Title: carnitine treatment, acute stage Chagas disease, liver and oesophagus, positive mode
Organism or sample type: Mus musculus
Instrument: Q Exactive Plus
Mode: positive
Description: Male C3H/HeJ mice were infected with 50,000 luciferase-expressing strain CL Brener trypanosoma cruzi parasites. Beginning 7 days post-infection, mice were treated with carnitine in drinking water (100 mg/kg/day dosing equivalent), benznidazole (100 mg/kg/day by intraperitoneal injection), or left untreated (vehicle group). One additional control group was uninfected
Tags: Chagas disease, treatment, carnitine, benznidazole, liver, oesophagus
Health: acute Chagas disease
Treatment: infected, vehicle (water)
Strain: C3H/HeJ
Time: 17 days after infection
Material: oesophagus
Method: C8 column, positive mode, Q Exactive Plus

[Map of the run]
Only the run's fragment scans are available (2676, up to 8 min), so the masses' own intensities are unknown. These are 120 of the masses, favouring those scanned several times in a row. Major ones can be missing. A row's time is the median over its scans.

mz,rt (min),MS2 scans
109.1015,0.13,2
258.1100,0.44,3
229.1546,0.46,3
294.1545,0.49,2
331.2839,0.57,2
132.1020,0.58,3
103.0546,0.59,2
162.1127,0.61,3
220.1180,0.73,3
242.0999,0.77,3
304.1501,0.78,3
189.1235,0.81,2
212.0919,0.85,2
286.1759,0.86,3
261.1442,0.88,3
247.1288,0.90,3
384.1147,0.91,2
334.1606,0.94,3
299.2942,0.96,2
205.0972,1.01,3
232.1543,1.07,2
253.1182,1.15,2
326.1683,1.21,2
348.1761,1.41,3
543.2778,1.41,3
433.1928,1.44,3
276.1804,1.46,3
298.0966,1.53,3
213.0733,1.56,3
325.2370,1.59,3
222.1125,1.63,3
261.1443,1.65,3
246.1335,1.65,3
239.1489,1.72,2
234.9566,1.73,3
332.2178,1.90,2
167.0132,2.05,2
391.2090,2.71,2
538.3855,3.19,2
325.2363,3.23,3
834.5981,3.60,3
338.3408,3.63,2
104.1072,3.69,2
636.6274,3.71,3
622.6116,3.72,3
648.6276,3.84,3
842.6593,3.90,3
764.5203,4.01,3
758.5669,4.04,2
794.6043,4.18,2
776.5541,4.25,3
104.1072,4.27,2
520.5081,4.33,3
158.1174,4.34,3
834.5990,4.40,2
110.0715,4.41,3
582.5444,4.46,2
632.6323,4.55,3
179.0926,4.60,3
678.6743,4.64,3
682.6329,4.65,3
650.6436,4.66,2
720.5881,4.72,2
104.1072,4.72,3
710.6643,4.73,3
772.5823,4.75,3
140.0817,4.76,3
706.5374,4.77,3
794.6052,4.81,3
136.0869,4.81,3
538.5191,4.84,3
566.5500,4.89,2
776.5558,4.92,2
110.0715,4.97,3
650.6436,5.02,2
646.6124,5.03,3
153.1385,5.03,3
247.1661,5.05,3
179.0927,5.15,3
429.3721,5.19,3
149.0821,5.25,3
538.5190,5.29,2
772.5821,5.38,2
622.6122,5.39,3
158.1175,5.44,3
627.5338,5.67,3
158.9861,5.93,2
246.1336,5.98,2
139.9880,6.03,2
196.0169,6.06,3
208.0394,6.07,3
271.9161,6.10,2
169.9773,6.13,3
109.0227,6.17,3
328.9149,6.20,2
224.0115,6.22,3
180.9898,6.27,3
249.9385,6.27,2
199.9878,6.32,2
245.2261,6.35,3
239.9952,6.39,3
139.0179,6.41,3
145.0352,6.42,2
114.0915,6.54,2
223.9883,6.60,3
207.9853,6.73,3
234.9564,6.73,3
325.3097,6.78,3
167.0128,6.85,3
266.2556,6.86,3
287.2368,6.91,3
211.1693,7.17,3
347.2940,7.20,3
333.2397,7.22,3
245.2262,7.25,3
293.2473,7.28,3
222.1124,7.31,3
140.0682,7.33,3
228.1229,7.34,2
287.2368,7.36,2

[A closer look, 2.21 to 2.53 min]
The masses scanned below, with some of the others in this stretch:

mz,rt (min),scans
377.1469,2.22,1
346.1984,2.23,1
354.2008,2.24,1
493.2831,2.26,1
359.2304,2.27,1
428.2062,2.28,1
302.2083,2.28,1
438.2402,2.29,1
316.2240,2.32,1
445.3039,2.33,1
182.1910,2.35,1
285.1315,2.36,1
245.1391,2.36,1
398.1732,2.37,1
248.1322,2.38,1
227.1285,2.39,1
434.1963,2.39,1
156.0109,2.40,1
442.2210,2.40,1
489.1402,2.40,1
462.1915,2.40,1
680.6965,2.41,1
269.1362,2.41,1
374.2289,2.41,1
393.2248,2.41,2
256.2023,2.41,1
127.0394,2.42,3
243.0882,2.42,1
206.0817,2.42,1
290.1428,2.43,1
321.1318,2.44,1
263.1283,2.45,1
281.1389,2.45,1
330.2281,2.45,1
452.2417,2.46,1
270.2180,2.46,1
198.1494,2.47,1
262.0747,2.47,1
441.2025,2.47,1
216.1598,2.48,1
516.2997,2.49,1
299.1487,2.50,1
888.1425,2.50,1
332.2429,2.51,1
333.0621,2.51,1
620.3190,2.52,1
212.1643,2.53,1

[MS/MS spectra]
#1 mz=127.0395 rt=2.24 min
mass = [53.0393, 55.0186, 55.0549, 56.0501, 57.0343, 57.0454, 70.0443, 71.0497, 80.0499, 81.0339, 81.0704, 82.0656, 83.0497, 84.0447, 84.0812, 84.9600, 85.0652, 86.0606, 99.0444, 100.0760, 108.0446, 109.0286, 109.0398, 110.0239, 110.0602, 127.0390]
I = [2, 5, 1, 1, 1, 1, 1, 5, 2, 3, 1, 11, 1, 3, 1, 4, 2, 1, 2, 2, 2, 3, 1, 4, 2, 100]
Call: Tentative composition C6H7O3+.

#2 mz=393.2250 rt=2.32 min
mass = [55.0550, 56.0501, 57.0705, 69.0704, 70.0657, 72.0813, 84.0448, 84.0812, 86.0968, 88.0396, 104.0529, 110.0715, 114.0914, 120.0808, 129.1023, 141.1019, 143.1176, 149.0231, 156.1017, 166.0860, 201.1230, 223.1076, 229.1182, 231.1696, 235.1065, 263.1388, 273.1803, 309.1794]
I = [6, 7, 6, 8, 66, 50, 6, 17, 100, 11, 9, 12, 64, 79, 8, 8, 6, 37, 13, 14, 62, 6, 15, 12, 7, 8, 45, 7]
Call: Small ions: 120.0808 C8H10N+, 110.0715 C5H8N3+, 88.0396 C3H6NO2+, 86.0968 C5H12N+, 84.0812 C5H10N+, 84.0448 C4H6NO+, 72.0813 C4H10N+, 70.0657 C4H8N+, 69.0704 C5H9+, 57.0705 C4H9+, 56.0501 C3H6N+, 55.0550 C4H7+.

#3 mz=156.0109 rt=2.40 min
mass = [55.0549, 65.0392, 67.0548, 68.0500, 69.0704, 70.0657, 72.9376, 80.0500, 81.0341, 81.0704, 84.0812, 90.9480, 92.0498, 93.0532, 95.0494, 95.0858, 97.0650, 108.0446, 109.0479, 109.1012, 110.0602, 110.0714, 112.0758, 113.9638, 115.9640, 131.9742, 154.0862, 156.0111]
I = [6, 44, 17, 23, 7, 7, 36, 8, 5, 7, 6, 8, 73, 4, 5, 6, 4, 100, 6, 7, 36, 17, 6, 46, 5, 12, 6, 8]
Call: Likely Sulfanilic acid, Nc1ccc(S(=O)(=O)O)cc1 (C6H7NO3S, [M+H-H2O]+). Estimated probability 0.78.
Candidates for C6H7NO3S [M+H-H2O]+, with the chance of each:
Sulfanilic acid, Nc1ccc(S(=O)(=O)O)cc1, p=0.78
6-iminocyclohexa-1,4-diene-1-sulfonic acid, N=C1C=CCC=C1S(=O)(=O)O, p=0.07
1H-azepine-3-sulfonic acid, O=S(=O)(O)C1=CNC=CC=C1, p=0.04
none of these, p=0.11
Peaks:
65.0392 C5H5+
68.0500 C4H6N+
80.0500 C5H6N+
81.0341 C5H5O+
92.0498 C6H6N+ (*c1ccc(N)cc1)
108.0446 C6H6NO+
113.9638 C3NO2S+
156.0111 precursor

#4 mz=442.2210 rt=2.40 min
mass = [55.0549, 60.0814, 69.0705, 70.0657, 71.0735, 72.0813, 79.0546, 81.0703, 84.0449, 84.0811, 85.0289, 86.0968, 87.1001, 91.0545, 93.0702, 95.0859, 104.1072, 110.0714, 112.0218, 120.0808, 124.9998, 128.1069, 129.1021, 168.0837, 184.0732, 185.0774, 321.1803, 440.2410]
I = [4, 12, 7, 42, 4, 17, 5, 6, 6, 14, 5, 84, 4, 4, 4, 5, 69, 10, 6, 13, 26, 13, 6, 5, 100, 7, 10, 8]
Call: Small ions: 120.0808 C8H10N+, 110.0714 C5H8N3+, 104.1072 C5H14NO+, 86.0968 C5H12N+, 84.0811 C5H10N+, 84.0449 C4H6NO+, 81.0703 C6H9+, 79.0546 C6H7+, 72.0813 C4H10N+, 70.0657 C4H8N+, 69.0705 C5H9+, 60.0814 C3H10N+.

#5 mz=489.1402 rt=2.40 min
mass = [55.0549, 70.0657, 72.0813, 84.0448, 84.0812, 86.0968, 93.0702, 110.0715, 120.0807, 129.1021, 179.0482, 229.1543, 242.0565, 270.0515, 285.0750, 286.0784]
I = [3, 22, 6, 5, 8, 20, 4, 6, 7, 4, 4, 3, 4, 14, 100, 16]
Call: Small ions: 120.0807 C8H10N+, 110.0715 C5H8N3+, 86.0968 C5H12N+, 84.0812 C5H10N+, 72.0813 C4H10N+, 70.0657 C4H8N+.

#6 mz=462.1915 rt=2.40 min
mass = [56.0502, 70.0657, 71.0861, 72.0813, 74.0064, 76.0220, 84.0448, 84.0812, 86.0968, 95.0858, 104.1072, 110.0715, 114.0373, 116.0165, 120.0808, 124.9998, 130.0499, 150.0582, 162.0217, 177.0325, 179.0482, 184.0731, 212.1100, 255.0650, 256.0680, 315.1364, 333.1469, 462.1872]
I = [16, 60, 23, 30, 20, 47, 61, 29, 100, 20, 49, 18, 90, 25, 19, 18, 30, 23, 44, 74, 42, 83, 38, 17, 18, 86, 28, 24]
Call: Ranked ion formulas (unconfirmed): C19H32N3O8S+, score 0.11. Small ions: 130.0499 C5H8NO3+, 120.0808 C8H10N+, 110.0715 C5H8N3+, 104.1072 C5H14NO+, 95.0858 C7H11+, 86.0968 C5H12N+, 84.0812 C5H10N+, 84.0448 C4H6NO+, 72.0813 C4H10N+, 71.0861 C5H11+, 70.0657 C4H8N+, 56.0502 C3H6N+.

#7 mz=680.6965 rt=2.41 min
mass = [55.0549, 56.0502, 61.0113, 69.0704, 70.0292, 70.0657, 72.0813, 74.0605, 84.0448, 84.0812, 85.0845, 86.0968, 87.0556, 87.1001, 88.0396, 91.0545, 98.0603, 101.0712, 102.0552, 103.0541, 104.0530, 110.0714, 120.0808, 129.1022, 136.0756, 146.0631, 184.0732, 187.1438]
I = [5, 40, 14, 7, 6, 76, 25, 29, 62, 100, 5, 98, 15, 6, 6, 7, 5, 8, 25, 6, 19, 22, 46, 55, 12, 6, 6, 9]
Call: Small ions: 120.0808 C8H10N+, 110.0714 C5H8N3+, 103.0541 C8H7+, 102.0552 C4H8NO2+, 101.0712 C4H9N2O+, 98.0603 C5H8NO+, 91.0545 C7H7+, 88.0396 C3H6NO2+, 87.0556 C3H7N2O+, 86.0968 C5H12N+, 84.0812 C5H10N+, 84.0448 C4H6NO+, 74.0605 C3H8NO+, 72.0813 C4H10N+, 70.0657 C4H8N+, 70.0292 C3H4NO+, 69.0704 C5H9+, 56.0502 C3H6N+, 55.0549 C4H7+.

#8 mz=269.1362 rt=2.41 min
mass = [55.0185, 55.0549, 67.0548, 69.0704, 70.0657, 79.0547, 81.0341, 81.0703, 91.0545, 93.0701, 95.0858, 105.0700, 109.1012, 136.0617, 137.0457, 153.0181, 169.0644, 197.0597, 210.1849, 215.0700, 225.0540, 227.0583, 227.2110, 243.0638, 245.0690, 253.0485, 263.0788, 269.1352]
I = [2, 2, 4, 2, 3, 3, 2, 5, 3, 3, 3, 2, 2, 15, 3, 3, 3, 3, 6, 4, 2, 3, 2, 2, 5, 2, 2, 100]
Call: Small ions: 109.1012 C8H13+, 105.0700 C8H9+, 95.0858 C7H11+, 93.0701 C7H9+, 91.0545 C7H7+, 81.0703 C6H9+, 79.0547 C6H7+, 70.0657 C4H8N+, 69.0704 C5H9+, 67.0548 C5H7+, 55.0549 C4H7+, 55.0185 C3H3O+.

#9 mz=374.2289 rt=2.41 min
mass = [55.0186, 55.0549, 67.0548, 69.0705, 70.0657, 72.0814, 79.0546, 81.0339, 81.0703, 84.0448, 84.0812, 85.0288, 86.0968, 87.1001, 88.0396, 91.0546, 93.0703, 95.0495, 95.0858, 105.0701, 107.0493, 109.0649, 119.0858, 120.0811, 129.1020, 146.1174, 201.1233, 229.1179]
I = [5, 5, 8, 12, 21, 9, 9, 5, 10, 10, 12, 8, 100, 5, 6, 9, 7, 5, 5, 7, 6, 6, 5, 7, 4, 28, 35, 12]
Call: Likely formula C17H31N3O6 ([M+H]+, ion C17H32N3O6+). Estimated probability 0.78.
Peaks:
55.0186 C3H3O+
55.0549 C4H7+
67.0548 C5H7+
69.0705 C5H9+
70.0657 C4H8N+
72.0814 C4H10N+
79.0546 C6H7+
81.0339 C5H5O+
81.0703 C6H9+
84.0448 C4H6NO+
84.0812 C5H10N+
85.0288 C4H5O2+
86.0968 C5H12N+
88.0396 C3H6NO2+
91.0546 C7H7+
93.0703 C7H9+
95.0495 C6H7O+
95.0858 C7H11+
105.0701 C8H9+
107.0493 C7H7O+
109.0649 C7H9O+
119.0858 C9H11+
120.0811 C8H10N+
129.1020 C6H13N2O+
146.1174 C7H16NO2+
201.1233 C9H17N2O3+
229.1179 C10H17N2O4+

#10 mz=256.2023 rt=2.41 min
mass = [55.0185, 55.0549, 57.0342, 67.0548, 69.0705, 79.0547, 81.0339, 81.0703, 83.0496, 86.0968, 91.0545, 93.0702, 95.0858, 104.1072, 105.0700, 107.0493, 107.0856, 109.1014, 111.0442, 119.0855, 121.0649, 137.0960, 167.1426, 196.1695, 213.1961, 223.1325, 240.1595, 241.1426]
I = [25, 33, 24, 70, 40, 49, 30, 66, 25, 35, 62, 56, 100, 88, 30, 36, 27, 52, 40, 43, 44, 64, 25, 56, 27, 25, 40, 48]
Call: Ranked ion formulas (unconfirmed): C13H26N3O2+, score 0.16. Small ions: 119.0855 C9H11+, 109.1014 C8H13+, 107.0856 C8H11+, 105.0700 C8H9+, 104.1072 C5H14NO+, 95.0858 C7H11+, 93.0702 C7H9+, 91.0545 C7H7+, 86.0968 C5H12N+, 83.0496 C5H7O+, 81.0703 C6H9+, 81.0339 C5H5O+, 79.0547 C6H7+, 69.0705 C5H9+, 67.0548 C5H7+, 57.0342 C3H5O+, 55.0549 C4H7+, 55.0185 C3H3O+.

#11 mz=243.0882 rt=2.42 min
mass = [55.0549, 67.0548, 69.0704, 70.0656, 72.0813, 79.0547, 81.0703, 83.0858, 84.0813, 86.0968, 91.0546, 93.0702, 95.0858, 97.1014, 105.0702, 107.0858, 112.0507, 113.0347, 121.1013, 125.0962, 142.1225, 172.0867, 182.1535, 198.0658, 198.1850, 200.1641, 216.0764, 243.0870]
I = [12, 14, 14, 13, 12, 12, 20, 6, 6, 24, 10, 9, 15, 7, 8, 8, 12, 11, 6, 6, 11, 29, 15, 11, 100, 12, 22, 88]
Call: Tentative composition C12H11N4O2+.

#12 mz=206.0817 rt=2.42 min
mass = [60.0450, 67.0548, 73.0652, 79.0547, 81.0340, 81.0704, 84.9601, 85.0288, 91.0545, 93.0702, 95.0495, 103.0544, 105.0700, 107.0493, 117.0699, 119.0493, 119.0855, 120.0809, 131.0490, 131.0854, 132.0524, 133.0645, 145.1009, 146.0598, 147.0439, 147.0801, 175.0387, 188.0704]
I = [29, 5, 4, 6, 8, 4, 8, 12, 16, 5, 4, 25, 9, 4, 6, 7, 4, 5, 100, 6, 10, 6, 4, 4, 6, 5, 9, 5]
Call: Likely formula C11H11NO3 ([M+H]+, ion C11H12NO3+). Estimated probability 0.80.
Candidates for C11H11NO3 [M+H]+, with the chance of each:
N-Cinnamoylglycine, O=C(O)CNC(=O)C=Cc1ccccc1, p=0.17
none of these, p=0.83
Peaks:
60.0450 C2H6NO+
67.0548 C5H7+
79.0547 C6H7+
81.0340 C5H5O+
81.0704 C6H9+
85.0288 C4H5O2+
91.0545 C7H7+
93.0702 C7H9+
103.0544 C8H7+
105.0700 C8H9+
107.0493 C7H7O+
117.0699 C9H9+
119.0493 C8H7O+
119.0855 C9H11+
120.0809 C8H10N+
131.0490 C9H7O+
131.0854 C10H11+
133.0645 C9H9O+
147.0439 C9H7O2+
147.0801 C10H11O+
175.0387 C10H7O3+
188.0704 C11H10NO2+

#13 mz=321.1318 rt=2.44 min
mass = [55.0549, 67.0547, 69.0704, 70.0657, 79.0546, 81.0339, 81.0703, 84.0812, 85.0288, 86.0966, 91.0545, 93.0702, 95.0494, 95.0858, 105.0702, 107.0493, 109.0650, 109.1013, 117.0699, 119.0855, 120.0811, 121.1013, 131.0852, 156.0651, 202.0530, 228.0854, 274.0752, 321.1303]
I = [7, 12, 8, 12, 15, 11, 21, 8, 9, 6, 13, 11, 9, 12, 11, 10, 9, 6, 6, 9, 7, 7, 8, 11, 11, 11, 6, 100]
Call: Small ions: 131.0852 C10H11+, 121.1013 C9H13+, 120.0811 C8H10N+, 119.0855 C9H11+, 117.0699 C9H9+, 109.1013 C8H13+, 109.0650 C7H9O+, 105.0702 C8H9+, 95.0858 C7H11+, 95.0494 C6H7O+, 93.0702 C7H9+, 91.0545 C7H7+, 86.0966 C5H12N+, 85.0288 C4H5O2+, 84.0812 C5H10N+, 81.0703 C6H9+, 81.0339 C5H5O+, 79.0546 C6H7+, 70.0657 C4H8N+, 69.0704 C5H9+, 67.0547 C5H7+, 55.0549 C4H7+.

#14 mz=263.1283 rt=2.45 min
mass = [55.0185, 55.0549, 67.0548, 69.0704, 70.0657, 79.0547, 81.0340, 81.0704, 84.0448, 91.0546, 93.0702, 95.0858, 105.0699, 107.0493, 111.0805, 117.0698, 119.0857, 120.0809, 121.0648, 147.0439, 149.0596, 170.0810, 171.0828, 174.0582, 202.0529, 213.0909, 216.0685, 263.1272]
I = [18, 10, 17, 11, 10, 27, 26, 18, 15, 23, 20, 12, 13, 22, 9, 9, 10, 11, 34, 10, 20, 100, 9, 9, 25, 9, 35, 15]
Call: Small ions: 120.0809 C8H10N+, 119.0857 C9H11+, 117.0698 C9H9+, 107.0493 C7H7O+, 105.0699 C8H9+, 95.0858 C7H11+, 93.0702 C7H9+, 91.0546 C7H7+, 84.0448 C4H6NO+, 81.0704 C6H9+, 81.0340 C5H5O+, 79.0547 C6H7+, 70.0657 C4H8N+, 69.0704 C5H9+, 67.0548 C5H7+, 55.0549 C4H7+, 55.0185 C3H3O+.

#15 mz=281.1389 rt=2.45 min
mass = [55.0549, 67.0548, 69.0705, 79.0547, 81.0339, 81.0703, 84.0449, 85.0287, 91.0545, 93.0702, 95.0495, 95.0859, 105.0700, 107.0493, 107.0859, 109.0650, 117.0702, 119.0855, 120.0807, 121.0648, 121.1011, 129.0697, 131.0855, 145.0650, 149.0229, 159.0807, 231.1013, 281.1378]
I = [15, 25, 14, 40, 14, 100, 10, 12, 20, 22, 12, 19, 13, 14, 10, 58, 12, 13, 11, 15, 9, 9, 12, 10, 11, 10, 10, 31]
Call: Formula C15H20O5 ([M+H]+), rings plus double bonds: 6. No structure assigned.
Peaks:
55.0549 C4H7+
67.0548 C5H7+
69.0705 C5H9+
79.0547 C6H7+
81.0339 C5H5O+
81.0703 C6H9+
85.0287 C4H5O2+
91.0545 C7H7+
93.0702 C7H9+
95.0495 C6H7O+
95.0859 C7H11+
105.0700 C8H9+
107.0493 C7H7O+
107.0859 C8H11+
109.0650 C7H9O+
117.0702 C9H9+
119.0855 C9H11+
121.0648 C8H9O+
121.1011 C9H13+
129.0697 C10H9+
131.0855 C10H11+
145.0650 C10H9O+
149.0229 C8H5O3+
159.0807 C11H11O+
231.1013 C14H15O3+
281.1378 precursor

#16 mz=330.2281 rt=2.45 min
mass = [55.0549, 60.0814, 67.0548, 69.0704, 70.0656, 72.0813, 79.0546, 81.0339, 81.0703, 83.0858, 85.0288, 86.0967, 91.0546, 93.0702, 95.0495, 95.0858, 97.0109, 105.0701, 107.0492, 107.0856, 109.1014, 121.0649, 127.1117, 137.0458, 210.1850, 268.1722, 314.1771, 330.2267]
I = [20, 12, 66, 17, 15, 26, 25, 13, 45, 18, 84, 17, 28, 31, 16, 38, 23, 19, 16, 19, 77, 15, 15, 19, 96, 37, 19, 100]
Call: Lipid: CAR 10:1;O (C17H31NO5, [M+H]+). The places of the oxygens and of any double bond are not determined.
Peaks:
55.0549 C4H7+
60.0814 C3H10N+
67.0548 C5H7+
69.0704 C5H9+
70.0656 C4H8N+
72.0813 C4H10N+
79.0546 C6H7+
81.0339 C5H5O+
81.0703 C6H9+
83.0858 C6H11+
85.0288 C4H5O2+
86.0967 C5H12N+
91.0546 C7H7+
93.0702 C7H9+
95.0495 C6H7O+
95.0858 C7H11+
105.0701 C8H9+
107.0492 C7H7O+
107.0856 C8H11+
109.1014 C8H13+
121.0649 C8H9O+
127.1117 C8H15O+
210.1850 C13H24NO+
330.2267 precursor

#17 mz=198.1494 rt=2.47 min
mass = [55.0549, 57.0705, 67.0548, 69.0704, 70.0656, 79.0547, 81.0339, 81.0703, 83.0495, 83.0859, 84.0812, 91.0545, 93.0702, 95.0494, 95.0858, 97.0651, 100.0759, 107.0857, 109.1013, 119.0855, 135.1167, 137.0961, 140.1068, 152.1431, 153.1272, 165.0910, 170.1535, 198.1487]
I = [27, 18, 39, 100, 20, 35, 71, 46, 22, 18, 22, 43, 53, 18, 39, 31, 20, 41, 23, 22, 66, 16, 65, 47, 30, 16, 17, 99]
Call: Ion formula C11H20NO2+; adduct and structure open. Estimated probability 0.92.
Peaks:
55.0549 C4H7+
57.0705 C4H9+
67.0548 C5H7+
69.0704 C5H9+
70.0656 C4H8N+
79.0547 C6H7+
81.0339 C5H5O+
81.0703 C6H9+
83.0495 C5H7O+
83.0859 C6H11+
84.0812 C5H10N+
91.0545 C7H7+
93.0702 C7H9+
95.0494 C6H7O+
95.0858 C7H11+
97.0651 C6H9O+
100.0759 C5H10NO+
107.0857 C8H11+
109.1013 C8H13+
119.0855 C9H11+
135.1167 C10H15+
137.0961 C9H13O+
140.1068 C8H14NO+
152.1431 C10H18N+
153.1272 C10H17O+
170.1535 C10H20NO+
198.1487 precursor

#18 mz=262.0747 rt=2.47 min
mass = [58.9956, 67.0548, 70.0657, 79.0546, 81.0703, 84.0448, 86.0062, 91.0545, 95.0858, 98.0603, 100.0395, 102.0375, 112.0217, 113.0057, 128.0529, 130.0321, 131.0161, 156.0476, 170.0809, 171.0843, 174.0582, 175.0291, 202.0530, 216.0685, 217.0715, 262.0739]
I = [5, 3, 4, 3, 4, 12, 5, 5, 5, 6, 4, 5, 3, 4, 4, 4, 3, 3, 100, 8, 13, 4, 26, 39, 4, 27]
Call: Ion formula C10H16NO5S+; adduct and structure open. Estimated probability 0.97. Class: Carboxylic acids and derivatives.
Candidates for C10H17NO6S [M+H-H2O]+, with the chance of each:
O=C(O)CCCC(NC(CCS)C(=O)O)C(=O)O, p=0.06
CSCCC(NC(CCC(=O)O)C(=O)O)C(=O)O, p=0.04
none of these, p=0.90
Peaks:
58.9956 C2H3S+
81.0703 C6H9+
84.0448 C4H6NO+
86.0062 C3H4NS+
91.0545 C7H7+
95.0858 C7H11+
98.0603 C5H8NO+
102.0375 C4H8NS+
130.0321 C5H8NOS+
170.0809 C8H12NO3+
174.0582 C7H12NO2S+
202.0530 C8H12NO3S+
216.0685 C9H14NO3S+
262.0739 precursor

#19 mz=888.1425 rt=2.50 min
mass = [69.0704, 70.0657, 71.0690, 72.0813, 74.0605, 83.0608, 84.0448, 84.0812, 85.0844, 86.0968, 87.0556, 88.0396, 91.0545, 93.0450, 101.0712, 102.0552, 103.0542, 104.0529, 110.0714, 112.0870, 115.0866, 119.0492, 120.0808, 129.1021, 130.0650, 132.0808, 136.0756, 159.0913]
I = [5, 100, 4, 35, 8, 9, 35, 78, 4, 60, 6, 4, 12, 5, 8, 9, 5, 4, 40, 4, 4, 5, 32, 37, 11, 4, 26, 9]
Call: Small ions: 159.0913 C10H11N2+, 130.0650 C9H8N+, 120.0808 C8H10N+, 110.0714 C5H8N3+, 102.0552 C4H8NO2+, 101.0712 C4H9N2O+, 91.0545 C7H7+, 87.0556 C3H7N2O+, 86.0968 C5H12N+, 84.0812 C5H10N+, 84.0448 C4H6NO+, 83.0608 C4H7N2+, 74.0605 C3H8NO+, 72.0813 C4H10N+, 70.0657 C4H8N+.

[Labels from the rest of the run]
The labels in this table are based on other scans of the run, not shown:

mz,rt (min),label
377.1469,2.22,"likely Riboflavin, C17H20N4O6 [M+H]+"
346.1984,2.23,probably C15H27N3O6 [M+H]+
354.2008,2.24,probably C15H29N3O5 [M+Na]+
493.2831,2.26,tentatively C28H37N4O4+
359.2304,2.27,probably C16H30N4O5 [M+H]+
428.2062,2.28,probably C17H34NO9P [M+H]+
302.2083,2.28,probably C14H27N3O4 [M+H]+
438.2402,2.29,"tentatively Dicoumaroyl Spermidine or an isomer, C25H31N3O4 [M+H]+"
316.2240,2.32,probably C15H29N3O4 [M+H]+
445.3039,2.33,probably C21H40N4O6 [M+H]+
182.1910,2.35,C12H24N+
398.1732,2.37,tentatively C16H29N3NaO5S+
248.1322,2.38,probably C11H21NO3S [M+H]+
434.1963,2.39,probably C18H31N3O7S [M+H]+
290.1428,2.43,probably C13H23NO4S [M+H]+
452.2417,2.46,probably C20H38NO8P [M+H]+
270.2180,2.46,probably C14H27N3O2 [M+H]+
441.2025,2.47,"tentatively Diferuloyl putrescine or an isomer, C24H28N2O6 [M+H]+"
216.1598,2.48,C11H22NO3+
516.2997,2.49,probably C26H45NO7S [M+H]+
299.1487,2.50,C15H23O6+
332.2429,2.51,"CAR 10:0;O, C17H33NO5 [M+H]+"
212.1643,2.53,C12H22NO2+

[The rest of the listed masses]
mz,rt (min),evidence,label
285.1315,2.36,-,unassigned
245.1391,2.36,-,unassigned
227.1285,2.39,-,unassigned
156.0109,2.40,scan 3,"likely Sulfanilic acid, C6H7NO3S [M+H-H2O]+, usually a lab contaminant"
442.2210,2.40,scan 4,unassigned
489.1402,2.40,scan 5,unassigned
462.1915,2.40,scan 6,unassigned
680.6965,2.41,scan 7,unassigned
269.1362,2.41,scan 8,unassigned
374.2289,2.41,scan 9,probably C17H31N3O6 [M+H]+
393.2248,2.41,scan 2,unassigned
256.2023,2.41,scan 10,unassigned
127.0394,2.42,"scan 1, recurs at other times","tentatively C6H7O3+ (perhaps background, or a peak's tail)"
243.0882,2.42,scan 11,tentatively C12H11N4O2+
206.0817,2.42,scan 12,probably C11H11NO3 [M+H]+
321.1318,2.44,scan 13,unassigned
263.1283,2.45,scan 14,unassigned
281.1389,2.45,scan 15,probably C15H20O5 [M+H]+
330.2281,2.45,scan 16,"CAR 10:1;O, C17H31NO5 [M+H]+"
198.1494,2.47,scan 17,C11H20NO2+
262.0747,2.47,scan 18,C10H16NO5S+
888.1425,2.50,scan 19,unassigned
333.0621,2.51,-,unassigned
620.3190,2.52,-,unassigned